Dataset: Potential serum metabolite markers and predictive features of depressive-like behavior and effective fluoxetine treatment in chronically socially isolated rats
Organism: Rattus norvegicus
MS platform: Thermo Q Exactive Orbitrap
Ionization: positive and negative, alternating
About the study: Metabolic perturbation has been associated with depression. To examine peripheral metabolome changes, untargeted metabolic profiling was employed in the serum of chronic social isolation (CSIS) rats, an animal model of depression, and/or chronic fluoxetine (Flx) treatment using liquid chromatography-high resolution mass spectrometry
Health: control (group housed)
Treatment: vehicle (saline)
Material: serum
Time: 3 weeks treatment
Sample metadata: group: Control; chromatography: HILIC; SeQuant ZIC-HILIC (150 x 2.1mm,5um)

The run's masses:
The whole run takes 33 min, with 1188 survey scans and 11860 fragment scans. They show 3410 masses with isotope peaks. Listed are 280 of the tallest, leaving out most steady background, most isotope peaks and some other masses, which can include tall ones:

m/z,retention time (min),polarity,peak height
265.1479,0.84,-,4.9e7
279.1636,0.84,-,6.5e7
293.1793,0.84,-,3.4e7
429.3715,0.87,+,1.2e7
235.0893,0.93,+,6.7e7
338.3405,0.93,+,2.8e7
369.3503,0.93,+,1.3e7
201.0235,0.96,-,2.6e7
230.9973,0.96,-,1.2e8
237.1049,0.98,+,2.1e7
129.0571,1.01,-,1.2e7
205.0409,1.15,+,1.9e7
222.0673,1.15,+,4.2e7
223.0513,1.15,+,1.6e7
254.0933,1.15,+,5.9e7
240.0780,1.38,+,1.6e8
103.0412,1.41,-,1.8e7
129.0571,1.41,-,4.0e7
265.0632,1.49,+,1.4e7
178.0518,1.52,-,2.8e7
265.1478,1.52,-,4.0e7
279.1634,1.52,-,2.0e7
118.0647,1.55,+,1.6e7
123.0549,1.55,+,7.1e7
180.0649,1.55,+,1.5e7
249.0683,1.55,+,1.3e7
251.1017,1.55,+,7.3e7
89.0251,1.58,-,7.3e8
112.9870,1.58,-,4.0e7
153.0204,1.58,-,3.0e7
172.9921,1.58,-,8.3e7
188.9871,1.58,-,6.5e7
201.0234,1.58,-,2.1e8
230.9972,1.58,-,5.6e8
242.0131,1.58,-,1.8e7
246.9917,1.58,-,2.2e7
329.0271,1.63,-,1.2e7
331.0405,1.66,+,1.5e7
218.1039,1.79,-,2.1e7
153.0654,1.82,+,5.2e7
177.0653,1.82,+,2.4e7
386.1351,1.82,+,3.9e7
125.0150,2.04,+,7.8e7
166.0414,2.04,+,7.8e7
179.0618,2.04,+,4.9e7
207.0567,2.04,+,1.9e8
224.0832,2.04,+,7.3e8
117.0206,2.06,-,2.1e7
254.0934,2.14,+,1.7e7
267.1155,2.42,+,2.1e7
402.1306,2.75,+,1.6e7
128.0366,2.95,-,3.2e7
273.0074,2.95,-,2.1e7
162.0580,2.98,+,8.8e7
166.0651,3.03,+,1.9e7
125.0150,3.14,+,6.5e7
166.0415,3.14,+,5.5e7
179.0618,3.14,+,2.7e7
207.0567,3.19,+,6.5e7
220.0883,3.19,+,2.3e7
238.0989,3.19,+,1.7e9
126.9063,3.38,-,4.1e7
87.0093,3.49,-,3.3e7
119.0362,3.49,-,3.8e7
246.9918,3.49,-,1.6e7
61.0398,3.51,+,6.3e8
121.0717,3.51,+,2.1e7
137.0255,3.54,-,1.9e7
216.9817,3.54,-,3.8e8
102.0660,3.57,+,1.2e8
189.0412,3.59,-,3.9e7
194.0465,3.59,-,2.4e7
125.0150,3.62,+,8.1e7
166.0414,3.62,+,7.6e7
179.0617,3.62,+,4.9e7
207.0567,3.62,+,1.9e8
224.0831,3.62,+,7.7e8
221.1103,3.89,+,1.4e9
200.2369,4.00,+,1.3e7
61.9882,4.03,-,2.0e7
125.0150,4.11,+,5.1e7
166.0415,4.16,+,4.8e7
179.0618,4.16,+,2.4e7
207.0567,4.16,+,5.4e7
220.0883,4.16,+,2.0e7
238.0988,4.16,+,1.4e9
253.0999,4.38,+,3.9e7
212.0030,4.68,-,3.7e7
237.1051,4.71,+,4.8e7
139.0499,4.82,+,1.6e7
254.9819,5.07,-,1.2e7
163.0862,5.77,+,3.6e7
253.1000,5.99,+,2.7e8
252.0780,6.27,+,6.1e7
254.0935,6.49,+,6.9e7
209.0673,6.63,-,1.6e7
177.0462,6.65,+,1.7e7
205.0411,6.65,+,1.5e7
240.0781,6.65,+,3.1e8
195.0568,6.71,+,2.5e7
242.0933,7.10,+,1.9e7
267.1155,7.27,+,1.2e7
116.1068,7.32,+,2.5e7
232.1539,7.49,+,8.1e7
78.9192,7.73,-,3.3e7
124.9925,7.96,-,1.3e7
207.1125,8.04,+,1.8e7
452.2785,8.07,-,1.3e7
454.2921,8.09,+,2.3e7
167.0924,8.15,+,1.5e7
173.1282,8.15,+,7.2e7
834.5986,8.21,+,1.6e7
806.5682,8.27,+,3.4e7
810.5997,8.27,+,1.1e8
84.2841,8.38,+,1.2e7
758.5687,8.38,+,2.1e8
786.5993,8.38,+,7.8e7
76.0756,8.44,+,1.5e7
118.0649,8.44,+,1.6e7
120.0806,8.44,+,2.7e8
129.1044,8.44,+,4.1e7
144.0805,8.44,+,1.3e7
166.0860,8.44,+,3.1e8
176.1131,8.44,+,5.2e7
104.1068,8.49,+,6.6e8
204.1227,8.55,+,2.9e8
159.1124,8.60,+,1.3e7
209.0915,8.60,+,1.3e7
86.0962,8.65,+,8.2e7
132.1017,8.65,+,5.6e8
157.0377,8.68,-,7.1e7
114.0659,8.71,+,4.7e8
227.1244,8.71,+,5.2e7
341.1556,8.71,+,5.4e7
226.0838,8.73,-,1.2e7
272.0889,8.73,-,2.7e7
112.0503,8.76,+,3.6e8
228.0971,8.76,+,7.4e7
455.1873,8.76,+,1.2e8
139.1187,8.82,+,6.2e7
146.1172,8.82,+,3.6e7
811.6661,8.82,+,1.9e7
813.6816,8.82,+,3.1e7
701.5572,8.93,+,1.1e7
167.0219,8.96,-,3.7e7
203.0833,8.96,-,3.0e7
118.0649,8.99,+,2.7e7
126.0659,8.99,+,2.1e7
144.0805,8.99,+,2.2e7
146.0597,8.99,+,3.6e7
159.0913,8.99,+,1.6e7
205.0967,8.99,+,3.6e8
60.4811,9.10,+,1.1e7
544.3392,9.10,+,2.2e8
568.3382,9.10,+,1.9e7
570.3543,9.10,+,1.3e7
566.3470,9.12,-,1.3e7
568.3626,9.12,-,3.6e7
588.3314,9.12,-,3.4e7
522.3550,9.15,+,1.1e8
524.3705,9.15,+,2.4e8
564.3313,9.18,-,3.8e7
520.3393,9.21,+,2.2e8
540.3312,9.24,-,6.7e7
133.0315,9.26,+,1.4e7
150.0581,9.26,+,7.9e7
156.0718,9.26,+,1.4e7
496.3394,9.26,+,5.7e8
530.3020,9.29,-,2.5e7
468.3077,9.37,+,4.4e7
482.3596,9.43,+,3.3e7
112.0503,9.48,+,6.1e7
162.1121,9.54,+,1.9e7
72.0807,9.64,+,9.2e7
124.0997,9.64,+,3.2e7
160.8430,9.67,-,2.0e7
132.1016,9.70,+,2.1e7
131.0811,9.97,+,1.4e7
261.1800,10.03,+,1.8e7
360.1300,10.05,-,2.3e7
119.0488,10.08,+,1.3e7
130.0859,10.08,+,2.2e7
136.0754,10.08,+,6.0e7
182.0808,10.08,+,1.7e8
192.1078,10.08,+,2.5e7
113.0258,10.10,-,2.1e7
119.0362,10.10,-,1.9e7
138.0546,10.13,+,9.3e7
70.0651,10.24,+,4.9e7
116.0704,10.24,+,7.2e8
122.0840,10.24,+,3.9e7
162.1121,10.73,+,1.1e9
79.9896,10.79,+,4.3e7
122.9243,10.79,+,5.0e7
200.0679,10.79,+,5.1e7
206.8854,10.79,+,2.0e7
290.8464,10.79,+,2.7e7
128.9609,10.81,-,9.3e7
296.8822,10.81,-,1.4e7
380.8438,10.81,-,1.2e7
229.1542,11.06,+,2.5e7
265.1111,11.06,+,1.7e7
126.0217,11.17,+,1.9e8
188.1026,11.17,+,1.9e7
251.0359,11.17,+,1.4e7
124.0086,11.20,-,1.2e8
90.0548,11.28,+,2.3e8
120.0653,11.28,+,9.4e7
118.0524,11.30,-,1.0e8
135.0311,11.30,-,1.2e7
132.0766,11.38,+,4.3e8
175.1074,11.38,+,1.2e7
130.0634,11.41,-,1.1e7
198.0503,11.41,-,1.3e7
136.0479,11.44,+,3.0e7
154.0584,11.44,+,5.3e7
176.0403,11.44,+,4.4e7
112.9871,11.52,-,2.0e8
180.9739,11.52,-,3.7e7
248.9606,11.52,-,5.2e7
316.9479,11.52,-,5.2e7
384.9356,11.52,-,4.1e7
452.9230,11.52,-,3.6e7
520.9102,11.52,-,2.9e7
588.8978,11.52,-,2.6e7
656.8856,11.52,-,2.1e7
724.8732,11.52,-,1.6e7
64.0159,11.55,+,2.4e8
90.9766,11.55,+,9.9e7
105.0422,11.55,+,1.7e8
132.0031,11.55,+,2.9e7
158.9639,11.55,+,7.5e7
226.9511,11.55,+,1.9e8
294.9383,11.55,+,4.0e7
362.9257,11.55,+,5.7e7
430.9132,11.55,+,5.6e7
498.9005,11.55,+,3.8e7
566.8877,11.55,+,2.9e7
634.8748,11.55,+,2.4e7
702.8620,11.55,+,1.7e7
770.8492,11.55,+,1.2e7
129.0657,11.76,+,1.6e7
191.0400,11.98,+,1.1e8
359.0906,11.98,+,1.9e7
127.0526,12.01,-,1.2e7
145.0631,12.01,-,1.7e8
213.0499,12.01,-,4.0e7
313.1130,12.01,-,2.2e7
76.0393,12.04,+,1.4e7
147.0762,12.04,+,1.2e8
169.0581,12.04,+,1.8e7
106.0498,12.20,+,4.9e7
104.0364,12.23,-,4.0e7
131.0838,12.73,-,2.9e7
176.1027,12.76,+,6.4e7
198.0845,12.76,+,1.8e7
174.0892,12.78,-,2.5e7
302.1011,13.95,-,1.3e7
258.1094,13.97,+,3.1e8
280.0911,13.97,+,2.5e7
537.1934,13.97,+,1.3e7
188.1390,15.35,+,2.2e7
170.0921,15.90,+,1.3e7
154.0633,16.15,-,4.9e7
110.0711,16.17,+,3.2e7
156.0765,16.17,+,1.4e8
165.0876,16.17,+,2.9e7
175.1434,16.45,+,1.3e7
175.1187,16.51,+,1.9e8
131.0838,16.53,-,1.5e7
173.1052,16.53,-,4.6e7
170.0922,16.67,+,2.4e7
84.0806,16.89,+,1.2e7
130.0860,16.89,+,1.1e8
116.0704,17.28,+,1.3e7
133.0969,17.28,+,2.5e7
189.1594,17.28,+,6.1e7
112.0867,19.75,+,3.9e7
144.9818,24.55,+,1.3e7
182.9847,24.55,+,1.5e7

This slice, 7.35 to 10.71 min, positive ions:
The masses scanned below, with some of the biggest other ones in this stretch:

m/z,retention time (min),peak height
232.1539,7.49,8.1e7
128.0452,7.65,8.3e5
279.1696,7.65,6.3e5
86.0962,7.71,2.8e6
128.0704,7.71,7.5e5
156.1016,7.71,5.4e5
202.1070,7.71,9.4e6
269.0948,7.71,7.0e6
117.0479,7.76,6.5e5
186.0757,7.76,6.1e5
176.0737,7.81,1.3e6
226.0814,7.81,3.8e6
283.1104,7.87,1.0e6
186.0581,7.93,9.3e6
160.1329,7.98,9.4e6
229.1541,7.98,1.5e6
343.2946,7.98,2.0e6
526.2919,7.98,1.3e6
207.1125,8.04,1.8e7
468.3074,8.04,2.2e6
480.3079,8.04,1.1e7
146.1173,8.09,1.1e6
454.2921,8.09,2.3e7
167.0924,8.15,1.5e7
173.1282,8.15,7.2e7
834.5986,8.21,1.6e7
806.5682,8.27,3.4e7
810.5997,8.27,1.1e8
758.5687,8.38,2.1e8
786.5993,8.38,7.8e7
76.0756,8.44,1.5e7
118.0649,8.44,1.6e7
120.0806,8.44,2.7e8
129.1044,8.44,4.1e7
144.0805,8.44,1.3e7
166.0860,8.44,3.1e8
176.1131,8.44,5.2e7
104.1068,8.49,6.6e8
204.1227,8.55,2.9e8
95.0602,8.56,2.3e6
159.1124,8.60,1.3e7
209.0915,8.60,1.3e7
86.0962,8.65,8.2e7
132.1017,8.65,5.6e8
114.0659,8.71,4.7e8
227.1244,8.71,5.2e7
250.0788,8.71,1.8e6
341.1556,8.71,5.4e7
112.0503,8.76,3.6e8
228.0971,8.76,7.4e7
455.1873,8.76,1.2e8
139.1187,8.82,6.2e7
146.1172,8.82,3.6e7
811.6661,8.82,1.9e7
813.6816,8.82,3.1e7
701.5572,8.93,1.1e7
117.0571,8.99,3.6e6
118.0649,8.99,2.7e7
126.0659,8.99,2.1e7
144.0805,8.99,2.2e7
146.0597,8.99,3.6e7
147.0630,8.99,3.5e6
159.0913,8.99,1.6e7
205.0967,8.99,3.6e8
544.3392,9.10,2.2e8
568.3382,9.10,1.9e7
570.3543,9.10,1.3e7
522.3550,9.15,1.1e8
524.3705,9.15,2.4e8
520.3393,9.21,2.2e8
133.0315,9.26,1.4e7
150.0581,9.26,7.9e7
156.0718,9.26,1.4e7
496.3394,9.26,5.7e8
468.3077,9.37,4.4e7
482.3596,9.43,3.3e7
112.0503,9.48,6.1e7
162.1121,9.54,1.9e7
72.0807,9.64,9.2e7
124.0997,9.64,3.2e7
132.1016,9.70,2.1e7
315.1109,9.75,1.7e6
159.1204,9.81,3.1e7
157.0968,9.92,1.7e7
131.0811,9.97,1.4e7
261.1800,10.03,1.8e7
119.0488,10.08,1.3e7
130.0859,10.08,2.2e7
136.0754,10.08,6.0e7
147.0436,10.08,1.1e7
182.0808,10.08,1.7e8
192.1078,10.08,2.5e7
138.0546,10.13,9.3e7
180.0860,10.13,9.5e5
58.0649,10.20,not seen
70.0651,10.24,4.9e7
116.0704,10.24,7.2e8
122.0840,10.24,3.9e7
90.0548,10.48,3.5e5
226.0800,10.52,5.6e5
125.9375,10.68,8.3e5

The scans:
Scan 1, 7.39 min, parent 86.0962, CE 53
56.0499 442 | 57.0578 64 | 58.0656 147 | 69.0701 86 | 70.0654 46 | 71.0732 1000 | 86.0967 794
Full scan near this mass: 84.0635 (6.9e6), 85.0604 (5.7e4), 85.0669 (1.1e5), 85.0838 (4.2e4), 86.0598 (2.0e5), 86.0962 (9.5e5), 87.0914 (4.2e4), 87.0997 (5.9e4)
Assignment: Composition C5H12N+; not identified further. A better scan would help confirm this. Confidence 0.98.
Peak assignments:
- 56.0499 C3H6N+ loss of C2H6
- 58.0656 C3H8N+ loss of C2H4
- 69.0701 C5H9+ loss of NH3
- 70.0654 C4H8N+ loss of CH4
- 86.0967 precursor

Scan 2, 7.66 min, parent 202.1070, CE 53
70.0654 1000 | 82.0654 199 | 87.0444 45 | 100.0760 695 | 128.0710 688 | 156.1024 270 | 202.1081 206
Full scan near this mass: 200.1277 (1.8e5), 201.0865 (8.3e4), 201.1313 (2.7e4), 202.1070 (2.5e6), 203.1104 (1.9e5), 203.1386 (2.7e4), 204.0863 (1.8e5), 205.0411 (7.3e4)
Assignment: Composition C9H16NO4+; not identified further. Confidence 1.00.
Peak assignments:
- 70.0654 C4H8N+
- 82.0654 C5H8N+
- 87.0444 C4H7O2+
- 100.0760 C5H10NO+
- 128.0710 C6H10NO2+ loss of C3H6O2
- 156.1024 C8H14NO2+ loss of CH2O2
- 202.1081 precursor

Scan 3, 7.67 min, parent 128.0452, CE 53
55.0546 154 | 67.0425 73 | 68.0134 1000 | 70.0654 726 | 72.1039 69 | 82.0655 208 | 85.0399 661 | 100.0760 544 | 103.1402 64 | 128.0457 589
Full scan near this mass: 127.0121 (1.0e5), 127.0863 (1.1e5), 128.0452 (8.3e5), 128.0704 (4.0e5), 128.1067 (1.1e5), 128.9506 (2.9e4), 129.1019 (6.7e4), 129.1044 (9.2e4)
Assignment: Ion C4H6N3O2+, likely [M+H]+ of C4H5N3O2; structure open. Confidence 0.98.
Peak assignments:
- 68.0134 C3H2NO+ loss of CH4N2O
- 85.0399 C3H5N2O+ loss of HNCO
- 128.0457 precursor
Chance of each structure for C4H5N3O2 [M+H]+:
- 45% 6-amino-1H-pyrimidine-2,4-dione, Nc1cc(=O)[nH]c(=O)[nH]1
- 12% 1,5-dihydro-1,3,5-triazepine-2,4-dione, O=C1NC=CNC(=O)N1
- 8% 1,2-dihydro-1,2,4-triazepine-3,5-dione, O=C1C=CNNC(=O)N1
- 6% 6-methylidene-1,3,5-triazinane-2,4-dione, C=C1NC(=O)NC(=O)N1
- 29% none of these

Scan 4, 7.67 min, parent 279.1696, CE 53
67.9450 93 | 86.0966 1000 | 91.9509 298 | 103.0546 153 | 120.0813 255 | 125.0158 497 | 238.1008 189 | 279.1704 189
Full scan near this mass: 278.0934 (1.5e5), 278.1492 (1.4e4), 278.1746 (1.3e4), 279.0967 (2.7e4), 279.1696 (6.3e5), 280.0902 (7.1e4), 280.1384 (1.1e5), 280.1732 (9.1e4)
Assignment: Ion C15H23N2O3+, likely [M+H]+ of C15H22N2O3; structure open. Confidence 0.97. Likely class: Carboxylic acids and derivatives.
Peak assignments:
- 86.0966 C5H12N+
- 103.0546 C8H7+
- 120.0813 C8H10N+
- 279.1704 precursor
Chance of each structure for C15H22N2O3 [M+H]+:
- 7% H-Leu-Phe-OH, CC(C)CC(N)C(=O)NC(Cc1ccccc1)C(=O)O
- 3% H-Ile-Phe, CCC(C)C(N)C(=O)NC(Cc1ccccc1)C(=O)O
- 90% none of these

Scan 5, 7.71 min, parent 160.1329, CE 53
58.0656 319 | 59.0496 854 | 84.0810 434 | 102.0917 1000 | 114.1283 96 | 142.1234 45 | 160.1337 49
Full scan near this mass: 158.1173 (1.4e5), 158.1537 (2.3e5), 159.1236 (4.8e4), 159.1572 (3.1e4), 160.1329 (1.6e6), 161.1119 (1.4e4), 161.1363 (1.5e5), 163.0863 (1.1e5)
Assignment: Composition C8H18NO2+; not identified further. Confidence 1.00.
Peak assignments:
- 58.0656 C3H8N+
- 59.0496 C3H7O+
- 84.0810 C5H10N+ loss of C3H8O2
- 102.0917 C5H12NO+ loss of C3H6O
- 114.1283 C7H16N+ loss of CH2O2
- 142.1234 C8H16NO+ loss of H2O
- 160.1337 precursor

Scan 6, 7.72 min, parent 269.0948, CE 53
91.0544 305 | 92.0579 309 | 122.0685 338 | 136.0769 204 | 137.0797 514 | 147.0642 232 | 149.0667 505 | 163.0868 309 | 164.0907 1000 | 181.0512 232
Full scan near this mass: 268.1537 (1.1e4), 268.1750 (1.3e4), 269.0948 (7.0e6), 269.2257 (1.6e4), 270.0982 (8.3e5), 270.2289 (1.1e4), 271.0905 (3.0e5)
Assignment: Composition C12H17N2O3S+; not identified further. A better scan would help confirm this.

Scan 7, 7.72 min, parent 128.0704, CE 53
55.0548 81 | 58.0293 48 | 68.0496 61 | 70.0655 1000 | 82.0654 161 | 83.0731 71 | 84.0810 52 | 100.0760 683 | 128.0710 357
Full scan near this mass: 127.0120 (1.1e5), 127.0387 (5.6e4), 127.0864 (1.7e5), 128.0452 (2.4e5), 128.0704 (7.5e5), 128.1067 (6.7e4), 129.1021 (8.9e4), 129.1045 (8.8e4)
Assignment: Composition C6H10NO2+; not identified further. Possibly formed in the source. Confidence 0.99.
Peak assignments:
- 55.0548 C4H7+ loss of C2H3NO2
- 58.0293 C2H4NO+ loss of C4H6O
- 68.0496 C4H6N+ loss of C2H4O2
- 70.0655 C4H8N+ loss of C2H2O2
- 82.0654 C5H8N+ loss of CH2O2
- 84.0810 C5H10N+ loss of CO2
- 100.0760 C5H10NO+ loss of CO
- 128.0710 precursor

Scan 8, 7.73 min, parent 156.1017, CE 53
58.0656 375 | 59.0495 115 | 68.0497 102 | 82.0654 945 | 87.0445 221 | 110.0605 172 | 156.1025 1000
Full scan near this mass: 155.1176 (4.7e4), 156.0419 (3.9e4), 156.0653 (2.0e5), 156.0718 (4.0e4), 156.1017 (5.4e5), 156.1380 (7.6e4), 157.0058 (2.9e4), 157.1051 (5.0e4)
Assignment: Comes out with scan 2, which has this ion among its fragments, so it may be a piece formed before the scan. Going by this scan only: Composition C8H14NO2+; not identified further. Possibly formed in the source. Confidence 1.00.
Peak assignments:
- 58.0656 C3H8N+ loss of C5H6O2
- 59.0495 C3H7O+ loss of C5H7NO
- 68.0497 C4H6N+ loss of C4H8O2
- 82.0654 C5H8N+ loss of C3H6O2
- 87.0445 C4H7O2+ loss of C4H7N
- 110.0605 C6H8NO+ loss of C2H6O
- 156.1025 precursor

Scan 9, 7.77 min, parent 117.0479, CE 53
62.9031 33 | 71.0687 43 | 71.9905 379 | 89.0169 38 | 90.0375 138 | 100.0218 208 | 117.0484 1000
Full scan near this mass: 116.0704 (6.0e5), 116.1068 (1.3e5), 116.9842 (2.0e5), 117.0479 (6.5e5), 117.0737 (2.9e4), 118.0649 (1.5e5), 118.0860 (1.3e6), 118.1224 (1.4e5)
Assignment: Ion C4H9N2S+, likely [M+H]+ of C4H8N2S; structure open. Confidence 0.95.
Peak assignments:
- 71.9905 C2H2NS+ loss of C2H7N
- 89.0169 C2H5N2S+ loss of C2H4
- 90.0375 C3H8NS+ loss of HCN
- 100.0218 C4H6NS+ loss of NH3
- 117.0484 precursor
Chance of each structure for C4H8N2S [M+H]+:
- 18% Allylthiourea, C=CCNC(N)=S
- 5% 2,3-dihydrothiophene-3,5-diamine, NC1=CC(N)CS1
- 3% 1,3-diazinane-2-thione, S=C1NCCCN1
- 74% none of these

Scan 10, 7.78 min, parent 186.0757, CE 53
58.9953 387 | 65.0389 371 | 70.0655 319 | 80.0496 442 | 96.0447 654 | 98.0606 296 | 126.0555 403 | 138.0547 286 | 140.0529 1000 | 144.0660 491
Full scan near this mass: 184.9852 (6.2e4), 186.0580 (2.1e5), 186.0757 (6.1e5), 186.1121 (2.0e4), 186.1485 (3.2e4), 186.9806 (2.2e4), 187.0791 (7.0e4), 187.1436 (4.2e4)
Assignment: Composition C8H12NO4+; not identified further. Confidence 0.96.
Peak assignments:
- 65.0389 C5H5+
- 70.0655 C4H8N+
- 80.0496 C5H6N+
- 96.0447 C5H6NO+ loss of C3H6O3
- 98.0606 C5H8NO+ loss of C3H4O3
- 126.0555 C6H8NO2+ loss of C2H4O2
- 138.0547 C7H8NO2+ loss of CH4O2
- 144.0660 C6H10NO3+ loss of C2H2O

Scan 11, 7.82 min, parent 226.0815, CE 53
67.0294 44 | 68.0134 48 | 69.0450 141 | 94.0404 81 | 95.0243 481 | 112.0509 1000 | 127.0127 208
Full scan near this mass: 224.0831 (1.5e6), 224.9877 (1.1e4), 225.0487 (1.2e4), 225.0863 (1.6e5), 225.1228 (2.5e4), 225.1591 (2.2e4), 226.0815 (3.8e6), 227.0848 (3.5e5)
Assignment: Composition C9H12N3O4+; not identified further. Confidence 1.00. Likely class: Diazines.
Peak assignments:
- 67.0294 C3H3N2+
- 68.0134 C3H2NO+
- 69.0450 C3H5N2+
- 94.0404 C4H4N3+
- 95.0243 C4H3N2O+
- 112.0509 C4H6N3O+
Chance of each structure for C9H11N3O4 [M+H]+:
- 16% 3'-deoxy-3',4'-didehydro-cytidine, Nc1ccn(C2OC(CO)=CC2O)c(=O)n1
- 15% Ancitabine, N=c1ccn2c(n1)OC1C(O)C(CO)OC12
- 11% Nc1ccn(C2CC(O)C(C=O)O2)c(=O)n1
- 58% none of these

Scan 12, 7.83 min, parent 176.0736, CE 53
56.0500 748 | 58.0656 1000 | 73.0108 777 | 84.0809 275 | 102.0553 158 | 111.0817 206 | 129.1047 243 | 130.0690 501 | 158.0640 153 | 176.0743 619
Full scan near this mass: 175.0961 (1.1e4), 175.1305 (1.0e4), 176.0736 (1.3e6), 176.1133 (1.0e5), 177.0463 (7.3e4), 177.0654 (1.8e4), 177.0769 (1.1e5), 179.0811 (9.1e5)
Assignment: Ion C7H14NO2S+, likely [M+H]+ of C7H13NO2S; structure open. Confidence 0.75. Likely class: Carboxylic acids and derivatives.
Peak assignments:
- 56.0500 C3H6N+
- 58.0656 C3H8N+
- 73.0108 C3H5S+
- 84.0809 C5H10N+ loss of C2H4O2S
- 102.0553 C4H8NO2+ loss of C3H6S
- 111.0817 C7H11O+ loss of H3NOS
- 130.0690 C6H12NS+ loss of CH2O2
- 158.0640 C7H12NOS+ loss of H2O
- 176.0743 precursor
Chance of each structure for C7H13NO2S [M+H]+:
- 40% 2,2-dimethyl-1,3-thiazinane-4-carboxylic acid, CC1(C)NC(C(=O)O)CCS1
- 20% 2-ethyl-1,3-thiazinane-4-carboxylic acid, CCC1NC(C(=O)O)CCS1
- 40% none of these

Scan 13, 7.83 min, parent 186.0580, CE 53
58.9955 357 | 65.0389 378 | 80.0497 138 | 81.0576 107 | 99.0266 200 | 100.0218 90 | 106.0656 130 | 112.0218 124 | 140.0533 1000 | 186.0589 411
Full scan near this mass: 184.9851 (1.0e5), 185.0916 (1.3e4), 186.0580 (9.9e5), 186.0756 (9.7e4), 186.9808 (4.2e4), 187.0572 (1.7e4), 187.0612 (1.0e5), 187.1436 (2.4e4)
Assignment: Ion C8H12NO2S+, likely [M+H]+ of C8H11NO2S; structure open. Confidence 0.99.
Peak assignments:
- 58.9955 C2H3S+
- 65.0389 C5H5+
- 80.0497 C5H6N+
- 99.0266 C5H7S+ loss of C3H5NO2
- 100.0218 C4H6NS+ loss of C4H6O2
- 106.0656 C7H8N+ loss of CH4O2S
- 112.0218 C5H6NS+ loss of C3H6O2
- 140.0533 C7H10NS+ loss of CH2O2
- 186.0589 precursor

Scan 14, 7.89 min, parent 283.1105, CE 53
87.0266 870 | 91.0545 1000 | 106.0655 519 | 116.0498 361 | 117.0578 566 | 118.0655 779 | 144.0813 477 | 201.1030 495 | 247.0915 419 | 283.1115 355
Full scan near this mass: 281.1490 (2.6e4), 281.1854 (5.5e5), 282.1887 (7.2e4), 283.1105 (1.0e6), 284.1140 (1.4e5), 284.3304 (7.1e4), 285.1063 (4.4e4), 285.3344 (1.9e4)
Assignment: Tentative composition C13H19N2O3S+. Confidence 0.80.
Peak assignments:
- 87.0266 C4H7S+
- 91.0545 C7H7+
- 106.0655 C7H8N+
- 116.0498 C8H6N+
- 117.0578 C8H7N+•
- 118.0655 C8H8N+
- 144.0813 C10H10N+
- 201.1030 C12H13N2O+
- 247.0915 C13H15N2OS+ loss of 2 H2O
- 283.1115 precursor

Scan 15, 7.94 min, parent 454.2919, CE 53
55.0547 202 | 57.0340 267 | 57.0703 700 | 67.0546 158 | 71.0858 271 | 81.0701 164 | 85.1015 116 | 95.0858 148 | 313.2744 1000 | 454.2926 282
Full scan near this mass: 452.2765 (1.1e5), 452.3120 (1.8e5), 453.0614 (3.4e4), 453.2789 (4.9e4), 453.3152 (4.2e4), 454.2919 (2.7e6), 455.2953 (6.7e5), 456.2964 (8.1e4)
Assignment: LPE 16:0, C21H44NO7P, [M+H]+; lysophosphatidylethanolamine by its class-specific fragments. The spectrum gives chain length, not branching or attachment site.
Peak assignments:
- 55.0547 C4H7+
- 57.0340 C3H5O+
- 57.0703 C4H9+
- 67.0546 C5H7+
- 71.0858 C5H11+
- 81.0701 C6H9+
- 85.1015 C6H13+
- 95.0858 C7H11+
- 313.2744 C19H37O3+
- 454.2926 precursor

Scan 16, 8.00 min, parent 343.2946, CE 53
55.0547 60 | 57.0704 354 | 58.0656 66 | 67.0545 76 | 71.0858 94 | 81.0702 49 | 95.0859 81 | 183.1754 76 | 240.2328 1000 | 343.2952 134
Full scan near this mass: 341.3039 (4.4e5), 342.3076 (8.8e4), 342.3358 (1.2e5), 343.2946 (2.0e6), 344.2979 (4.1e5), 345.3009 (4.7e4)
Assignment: Lauramidopropyl betaine, C19H38N2O3, [M+H]+, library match (level 2). SMILES [N+](C)(C)(CCCNC(=O)CCCCCCCCCCC)CC(=O)[O-] Branching and double-bond position are not determined by this spectrum.
Peak assignments:
- 57.0704 C4H9+
- 58.0656 C3H8N+
- 67.0545 C5H7+
- 71.0858 C5H11+
- 81.0702 C6H9+
- 95.0859 C7H11+
- 183.1754 C12H23O+
- 240.2328 C15H30NO+
- 343.2952 precursor

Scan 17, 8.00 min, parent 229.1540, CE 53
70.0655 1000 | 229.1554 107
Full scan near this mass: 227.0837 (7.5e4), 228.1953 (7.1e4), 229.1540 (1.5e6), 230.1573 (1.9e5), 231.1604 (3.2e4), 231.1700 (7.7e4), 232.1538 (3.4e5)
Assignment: Composition C11H21N2O3+; not identified further. Confidence 0.95.
Peak assignments:
- 70.0655 C4H8N+
- 229.1554 precursor
Chance of each structure for C11H20N2O3 [M+H]+:
- 12% Pro-ile, CCC(C)C(NC(=O)C1CCCN1)C(=O)O
- 88% none of these

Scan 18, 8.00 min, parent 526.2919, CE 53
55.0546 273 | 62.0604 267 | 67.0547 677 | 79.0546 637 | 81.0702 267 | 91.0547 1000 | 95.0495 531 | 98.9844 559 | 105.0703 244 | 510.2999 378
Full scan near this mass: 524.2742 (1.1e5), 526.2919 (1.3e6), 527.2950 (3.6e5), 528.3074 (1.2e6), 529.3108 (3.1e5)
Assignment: Tentatively the lipid LPE 22:6 (C27H44NO7P, [M+H]+). A better scan would help confirm this. Confidence 0.58.
Peak assignments:
- 55.0546 C4H7+
- 62.0604 C2H8NO+
- 67.0547 C5H7+
- 79.0546 C6H7+
- 81.0702 C6H9+
- 91.0547 C7H7+
- 95.0495 C6H7O+
- 98.9844 H4O4P+
- 105.0703 C8H9+

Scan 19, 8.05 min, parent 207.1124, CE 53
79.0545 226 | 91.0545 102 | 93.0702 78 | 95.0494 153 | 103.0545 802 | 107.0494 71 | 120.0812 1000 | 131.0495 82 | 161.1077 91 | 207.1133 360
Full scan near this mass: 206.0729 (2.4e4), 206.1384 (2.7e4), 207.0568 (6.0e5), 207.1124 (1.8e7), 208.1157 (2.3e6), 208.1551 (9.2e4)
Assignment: Ion C11H15N2O2+, likely [M+H]+ of C11H14N2O2; structure open. Confidence 1.00.
Peak assignments:
- 79.0545 C6H7+
- 91.0545 C7H7+
- 93.0702 C7H9+
- 95.0494 C6H7O+
- 103.0545 C8H7+
- 107.0494 C7H7O+
- 120.0812 C8H10N+ loss of C3H5NO2
- 131.0495 C9H7O+ loss of C2H8N2O
- 161.1077 C10H13N2+ loss of CH2O2
- 207.1133 precursor
Chance of each structure for C11H14N2O2 [M+H]+:
- 17% CC(N)=NC(Cc1ccccc1)C(=O)O (in silico)
- 83% none of these

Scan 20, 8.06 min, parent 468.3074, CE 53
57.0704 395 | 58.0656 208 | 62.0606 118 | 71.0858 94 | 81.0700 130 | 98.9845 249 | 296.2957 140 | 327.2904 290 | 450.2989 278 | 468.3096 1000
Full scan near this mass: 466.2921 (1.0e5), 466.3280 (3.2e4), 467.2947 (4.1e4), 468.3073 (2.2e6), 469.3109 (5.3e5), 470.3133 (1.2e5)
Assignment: [M+H]+ of LPE 17:0, C22H46NO7P (rule-based lipid annotation). Branching and the place of the chain on the backbone are not determined.
Peak assignments:
- 57.0704 C4H9+
- 58.0656 C3H8N+
- 62.0606 C2H8NO+
- 71.0858 C5H11+
- 81.0700 C6H9+
- 98.9845 H4O4P+
- 296.2957 C19H38NO+
- 327.2904 C20H39O3+
- 450.2989 C22H45NO6P+ loss of H2O
- 468.3096 precursor

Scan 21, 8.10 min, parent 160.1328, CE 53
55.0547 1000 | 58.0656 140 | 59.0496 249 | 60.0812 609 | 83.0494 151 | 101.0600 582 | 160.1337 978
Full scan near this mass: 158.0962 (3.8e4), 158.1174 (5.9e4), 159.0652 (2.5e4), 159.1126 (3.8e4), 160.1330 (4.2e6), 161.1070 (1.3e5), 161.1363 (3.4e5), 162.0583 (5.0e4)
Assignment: Composition C8H18NO2+; not identified further. Confidence 1.00.
Peak assignments:
- 55.0547 C4H7+
- 58.0656 C3H8N+
- 59.0496 C3H7O+
- 60.0812 C3H10N+
- 83.0494 C5H7O+
- 101.0600 C5H9O2+ loss of C3H9N
- 160.1337 precursor

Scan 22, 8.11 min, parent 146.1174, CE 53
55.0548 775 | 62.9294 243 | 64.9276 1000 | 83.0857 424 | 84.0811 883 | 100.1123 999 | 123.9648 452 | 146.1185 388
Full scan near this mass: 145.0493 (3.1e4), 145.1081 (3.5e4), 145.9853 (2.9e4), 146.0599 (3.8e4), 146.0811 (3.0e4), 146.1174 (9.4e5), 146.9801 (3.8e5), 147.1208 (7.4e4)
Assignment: Composition C7H16NO2+; not identified further. Confidence 1.00.
Peak assignments:
- 55.0548 C4H7+ loss of C3H9NO2
- 83.0857 C6H11+ loss of CH5NO2
- 84.0811 C5H10N+ loss of C2H6O2
- 100.1123 C6H14N+ loss of CH2O2
- 146.1185 precursor

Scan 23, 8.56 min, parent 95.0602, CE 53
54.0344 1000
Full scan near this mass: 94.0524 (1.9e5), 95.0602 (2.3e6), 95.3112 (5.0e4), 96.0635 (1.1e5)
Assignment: Composition C5H7N2+; not identified further. Confidence 1.00.
Peak assignments:
- 54.0344 C3H4N+ loss of C2H3N

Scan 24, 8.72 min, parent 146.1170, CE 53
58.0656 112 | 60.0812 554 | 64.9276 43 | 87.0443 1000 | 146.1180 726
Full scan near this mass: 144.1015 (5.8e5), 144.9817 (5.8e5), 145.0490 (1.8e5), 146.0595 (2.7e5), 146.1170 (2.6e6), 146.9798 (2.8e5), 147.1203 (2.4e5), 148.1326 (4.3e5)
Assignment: Tentatively Deoxycarnitine, C[N+](C)(C)CCCC(=O)O (C7H16NO2, [M]+). Confidence 0.67.
Peak assignments:
- 58.0656 C3H8N+ loss of C4H8O2
- 60.0812 C3H10N+ loss of C4H6O2
- 87.0443 C4H7O2+ loss of C3H9N
- 146.1180 precursor
Chance of each structure for C7H16NO2 [M]+:
- 67% Deoxycarnitine, C[N+](C)(C)CCCC(=O)O
- 16% Acetylcholine, CC(=O)OCC[N+](C)(C)C
- 17% none of these

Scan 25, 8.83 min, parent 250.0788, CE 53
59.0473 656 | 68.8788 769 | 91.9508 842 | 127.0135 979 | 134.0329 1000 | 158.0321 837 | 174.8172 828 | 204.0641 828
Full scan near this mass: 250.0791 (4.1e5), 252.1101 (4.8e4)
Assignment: Ion C9H13N3NaO4+, likely [M+Na]+ of C9H13N3O4; structure open. Another ion of the same compound would help confirm this. Confidence 0.84.
Peak assignments:
- 127.0135 C4H3N2O3+
- 134.0329 C4H5N3NaO+
- 158.0321 C6H5N3NaO+ loss of C3H8O3

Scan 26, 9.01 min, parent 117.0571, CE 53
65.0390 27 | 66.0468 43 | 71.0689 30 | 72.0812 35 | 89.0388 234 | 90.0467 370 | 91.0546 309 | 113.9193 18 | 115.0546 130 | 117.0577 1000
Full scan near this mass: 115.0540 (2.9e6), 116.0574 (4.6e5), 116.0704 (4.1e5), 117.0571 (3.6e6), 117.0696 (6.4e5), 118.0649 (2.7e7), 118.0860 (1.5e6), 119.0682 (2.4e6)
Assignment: Neutral losses: HCN to 90.0467. No formula scored well. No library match.

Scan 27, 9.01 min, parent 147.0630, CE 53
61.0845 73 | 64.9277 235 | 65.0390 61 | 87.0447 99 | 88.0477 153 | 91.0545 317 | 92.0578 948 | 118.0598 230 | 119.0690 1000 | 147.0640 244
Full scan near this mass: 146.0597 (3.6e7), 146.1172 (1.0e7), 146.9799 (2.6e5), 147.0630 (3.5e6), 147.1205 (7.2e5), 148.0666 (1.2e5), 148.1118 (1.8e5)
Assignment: Composition C9H8NO+; not identified further. The selected precursor is its M+1 isotope peak.

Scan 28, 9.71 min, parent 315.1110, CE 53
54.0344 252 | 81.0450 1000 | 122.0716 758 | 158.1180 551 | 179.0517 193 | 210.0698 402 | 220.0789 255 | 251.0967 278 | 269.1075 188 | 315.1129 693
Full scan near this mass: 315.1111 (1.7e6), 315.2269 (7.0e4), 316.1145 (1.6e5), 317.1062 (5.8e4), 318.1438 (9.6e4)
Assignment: Neutral losses: CH2O2 to 269.1075, CH2O2 + H2O to 251.0967. Candidate ion formulas, none certain: C12H19N4O4S+, score 0.55. Top candidate: [M+H]+ of C12H18N4O4S. If C12H19N4O4S+: assigned product ions: 269.1075 C11H17N4O2S+, 251.0967 C11H15N4OS+, 210.0698 C9H12N3OS+, 158.1180 C8H16NO2+, 122.0716 C6H8N3+, 81.0450 C4H5N2+, 54.0344 C3H4N+. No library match.

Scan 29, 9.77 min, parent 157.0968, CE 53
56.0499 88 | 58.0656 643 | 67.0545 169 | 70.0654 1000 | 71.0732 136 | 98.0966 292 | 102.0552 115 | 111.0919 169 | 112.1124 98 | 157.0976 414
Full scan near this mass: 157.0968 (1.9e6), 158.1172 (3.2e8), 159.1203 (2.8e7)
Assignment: Composition C7H13N2O2+; not identified further. A better scan would help confirm this. Confidence 0.93.
Peak assignments:
- 56.0499 C3H6N+
- 58.0656 C3H8N+ loss of C4H5NO2
- 67.0545 C5H7+ loss of C2H6N2O2
- 70.0654 C4H8N+ loss of C3H5NO2
- 98.0966 C6H12N+ loss of CHNO2
- 102.0552 C4H8NO2+ loss of C3H5N
- 111.0919 C6H11N2+ loss of CH2O2
- 157.0976 precursor

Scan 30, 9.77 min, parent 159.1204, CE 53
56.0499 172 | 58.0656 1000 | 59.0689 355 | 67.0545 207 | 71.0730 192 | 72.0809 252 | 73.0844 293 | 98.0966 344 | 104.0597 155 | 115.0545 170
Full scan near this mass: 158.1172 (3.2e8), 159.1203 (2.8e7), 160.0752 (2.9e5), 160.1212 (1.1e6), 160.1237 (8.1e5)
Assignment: Tentative composition C8H16NO2+. The selected precursor is its M+1 isotope peak. Confidence 0.85.

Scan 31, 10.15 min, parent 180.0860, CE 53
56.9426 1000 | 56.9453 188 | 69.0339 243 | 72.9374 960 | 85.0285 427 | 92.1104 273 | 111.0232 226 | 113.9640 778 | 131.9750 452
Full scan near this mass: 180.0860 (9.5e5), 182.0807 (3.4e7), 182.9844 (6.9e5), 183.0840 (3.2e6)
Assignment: Likely inorganic or metal-containing ion. A better scan would help confirm this. Confidence 0.78.

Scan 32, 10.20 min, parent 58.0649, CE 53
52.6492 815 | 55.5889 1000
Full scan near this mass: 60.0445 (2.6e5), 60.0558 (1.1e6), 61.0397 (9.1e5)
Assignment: Tentative composition C3H8N+. Possibly formed in the source. Much of the strong signal is not assigned to this ion.

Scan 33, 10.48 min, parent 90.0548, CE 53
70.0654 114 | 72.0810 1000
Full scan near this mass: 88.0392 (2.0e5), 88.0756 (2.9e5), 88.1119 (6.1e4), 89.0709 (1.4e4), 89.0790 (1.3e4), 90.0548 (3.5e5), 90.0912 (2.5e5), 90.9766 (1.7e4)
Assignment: Composition C3H8NO2+; not identified further. Much of the strong signal is not assigned to this ion.

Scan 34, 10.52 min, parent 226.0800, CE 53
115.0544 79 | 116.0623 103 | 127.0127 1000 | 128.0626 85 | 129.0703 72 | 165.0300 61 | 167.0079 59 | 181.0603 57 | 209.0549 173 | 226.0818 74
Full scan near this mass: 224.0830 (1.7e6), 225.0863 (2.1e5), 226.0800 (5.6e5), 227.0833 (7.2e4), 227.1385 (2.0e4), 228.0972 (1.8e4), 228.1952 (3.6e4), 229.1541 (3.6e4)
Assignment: Tentative composition C12H15ClNO+. The selected precursor is its M+2 isotope peak.

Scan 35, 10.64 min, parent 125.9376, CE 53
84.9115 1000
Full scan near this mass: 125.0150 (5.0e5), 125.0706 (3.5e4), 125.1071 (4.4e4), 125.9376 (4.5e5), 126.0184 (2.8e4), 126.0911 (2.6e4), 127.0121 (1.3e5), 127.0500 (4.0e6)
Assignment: Likely inorganic or metal-containing ion. Confidence 0.65.

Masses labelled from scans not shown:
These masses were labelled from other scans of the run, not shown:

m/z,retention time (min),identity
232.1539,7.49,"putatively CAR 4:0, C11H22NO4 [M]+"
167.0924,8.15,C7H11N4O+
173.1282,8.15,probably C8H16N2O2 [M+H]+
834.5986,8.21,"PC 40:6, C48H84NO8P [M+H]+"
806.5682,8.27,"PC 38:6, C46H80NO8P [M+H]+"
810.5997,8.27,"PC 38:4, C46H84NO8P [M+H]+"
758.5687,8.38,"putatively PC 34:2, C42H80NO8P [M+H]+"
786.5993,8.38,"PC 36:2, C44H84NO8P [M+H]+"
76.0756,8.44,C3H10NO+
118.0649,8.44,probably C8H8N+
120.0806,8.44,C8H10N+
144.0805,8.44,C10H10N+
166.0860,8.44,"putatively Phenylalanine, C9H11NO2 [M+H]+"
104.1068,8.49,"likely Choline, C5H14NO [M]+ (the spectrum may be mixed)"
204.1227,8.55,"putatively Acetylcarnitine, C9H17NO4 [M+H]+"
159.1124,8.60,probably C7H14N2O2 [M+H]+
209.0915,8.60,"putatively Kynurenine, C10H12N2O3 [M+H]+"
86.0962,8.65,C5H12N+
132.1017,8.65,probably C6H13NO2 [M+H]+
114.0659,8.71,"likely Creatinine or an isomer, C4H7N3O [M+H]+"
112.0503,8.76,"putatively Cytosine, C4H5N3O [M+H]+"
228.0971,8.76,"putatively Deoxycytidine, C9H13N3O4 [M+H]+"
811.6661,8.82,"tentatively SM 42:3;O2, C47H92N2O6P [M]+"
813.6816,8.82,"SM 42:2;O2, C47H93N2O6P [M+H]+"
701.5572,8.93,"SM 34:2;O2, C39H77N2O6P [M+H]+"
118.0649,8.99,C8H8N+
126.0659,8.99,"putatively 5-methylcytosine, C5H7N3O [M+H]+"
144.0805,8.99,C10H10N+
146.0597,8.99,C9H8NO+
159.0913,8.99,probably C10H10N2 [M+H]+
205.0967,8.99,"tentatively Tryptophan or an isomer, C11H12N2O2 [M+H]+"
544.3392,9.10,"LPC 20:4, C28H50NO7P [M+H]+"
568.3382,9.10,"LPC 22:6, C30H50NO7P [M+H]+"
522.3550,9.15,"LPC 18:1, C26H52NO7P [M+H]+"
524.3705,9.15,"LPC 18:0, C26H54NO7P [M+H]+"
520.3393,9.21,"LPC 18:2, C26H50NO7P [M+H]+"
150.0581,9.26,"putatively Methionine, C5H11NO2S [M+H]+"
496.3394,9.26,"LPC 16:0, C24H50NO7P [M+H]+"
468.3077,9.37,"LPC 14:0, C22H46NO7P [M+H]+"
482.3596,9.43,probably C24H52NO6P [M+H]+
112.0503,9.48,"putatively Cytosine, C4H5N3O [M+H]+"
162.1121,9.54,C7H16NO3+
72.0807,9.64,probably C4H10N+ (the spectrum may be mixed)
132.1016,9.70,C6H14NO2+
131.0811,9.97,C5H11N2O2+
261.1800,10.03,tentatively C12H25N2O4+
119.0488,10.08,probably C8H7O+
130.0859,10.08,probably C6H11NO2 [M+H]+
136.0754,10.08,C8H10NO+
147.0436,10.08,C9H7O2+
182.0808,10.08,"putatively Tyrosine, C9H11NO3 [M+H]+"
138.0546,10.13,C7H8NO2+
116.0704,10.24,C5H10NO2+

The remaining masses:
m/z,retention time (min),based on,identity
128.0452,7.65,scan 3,probably C4H5N3O2 [M+H]+
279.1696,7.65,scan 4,probably C15H22N2O3 [M+H]+
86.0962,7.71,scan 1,probably C5H12N+
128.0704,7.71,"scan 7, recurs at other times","C6H10NO2+ (perhaps background, or a peak's tail)"
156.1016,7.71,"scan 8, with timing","C8H14NO2+, probably an in-source fragment of the molecule that gives 202.1070 (C9H16NO4+)"
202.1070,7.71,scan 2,C9H16NO4+
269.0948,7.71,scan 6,probably C12H17N2O3S+
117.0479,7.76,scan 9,probably C4H8N2S [M+H]+
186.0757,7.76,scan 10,C8H12NO4+
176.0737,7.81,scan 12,probably C7H13NO2S [M+H]+
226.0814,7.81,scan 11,C9H12N3O4+
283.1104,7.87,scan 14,tentatively C13H19N2O3S+
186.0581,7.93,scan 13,probably C8H11NO2S [M+H]+
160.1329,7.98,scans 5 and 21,C8H18NO2+
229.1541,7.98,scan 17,C11H21N2O3+
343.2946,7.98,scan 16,"putatively Lauramidopropyl betaine or an isomer, C19H38N2O3 [M+H]+, usually a lab contaminant"
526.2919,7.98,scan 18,"tentatively LPE 22:6, C27H44NO7P [M+H]+"
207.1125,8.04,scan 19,probably C11H14N2O2 [M+H]+
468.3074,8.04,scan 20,"LPE 17:0, C22H46NO7P [M+H]+"
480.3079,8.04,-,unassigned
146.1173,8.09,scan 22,C7H16NO2+
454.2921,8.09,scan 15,"LPE 16:0, C21H44NO7P [M+H]+"
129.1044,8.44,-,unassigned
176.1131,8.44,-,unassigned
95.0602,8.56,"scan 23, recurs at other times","C5H7N2+ (perhaps background, or a peak's tail)"
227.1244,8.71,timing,probably [2M+H]+ of the molecule that gives 114.0659 (likely Creatinine or an isomer)
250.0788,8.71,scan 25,probably C9H13N3O4 [M+Na]+
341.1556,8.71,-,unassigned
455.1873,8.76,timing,probably [2M+H]+ of the molecule that gives 228.0971 (putatively Deoxycytidine)
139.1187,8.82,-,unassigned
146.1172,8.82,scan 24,"tentatively Deoxycarnitine, C7H16NO2 [M]+"
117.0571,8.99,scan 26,unassigned
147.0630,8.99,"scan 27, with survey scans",probably an isotope peak of 146.0597
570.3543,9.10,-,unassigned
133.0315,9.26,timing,probably [M+H-NH3]+ of the molecule that gives 150.0581 (putatively Methionine)
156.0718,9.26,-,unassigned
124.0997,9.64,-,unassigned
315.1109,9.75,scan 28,unassigned
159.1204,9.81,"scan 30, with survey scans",probably an isotope peak of 158.1172
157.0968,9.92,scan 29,probably C7H13N2O2+
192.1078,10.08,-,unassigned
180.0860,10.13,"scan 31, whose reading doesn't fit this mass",unassigned
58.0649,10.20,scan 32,"tentatively C3H8N+ (the spectrum may be mixed) (not in the survey scan, so doubtful)"
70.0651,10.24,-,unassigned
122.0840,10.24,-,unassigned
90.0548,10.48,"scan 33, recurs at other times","probably C3H8NO2+ (the spectrum may be mixed) (perhaps background, or a peak's tail)"
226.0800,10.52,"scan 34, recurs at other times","perhaps an isotope peak of C12H15ClNO+ (perhaps background, or a peak's tail)"
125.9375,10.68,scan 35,probably an inorganic or metal-containing ion

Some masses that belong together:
- At 8.71 min, 2 masses probably come from one molecule, likely Creatinine or an isomer (C4H7N3O): 114.0659 [M+H]+ and 227.1244 [2M+H]+.
- At 8.76 min, 2 masses probably come from one molecule, putatively Deoxycytidine (C9H13N3O4): 228.0971 [M+H]+ and 455.1873 [2M+H]+.
- At 9.26 min, 2 masses probably come from one molecule, putatively Methionine (C5H11NO2S): 150.0581 [M+H]+ and 133.0315 [M+H-NH3]+.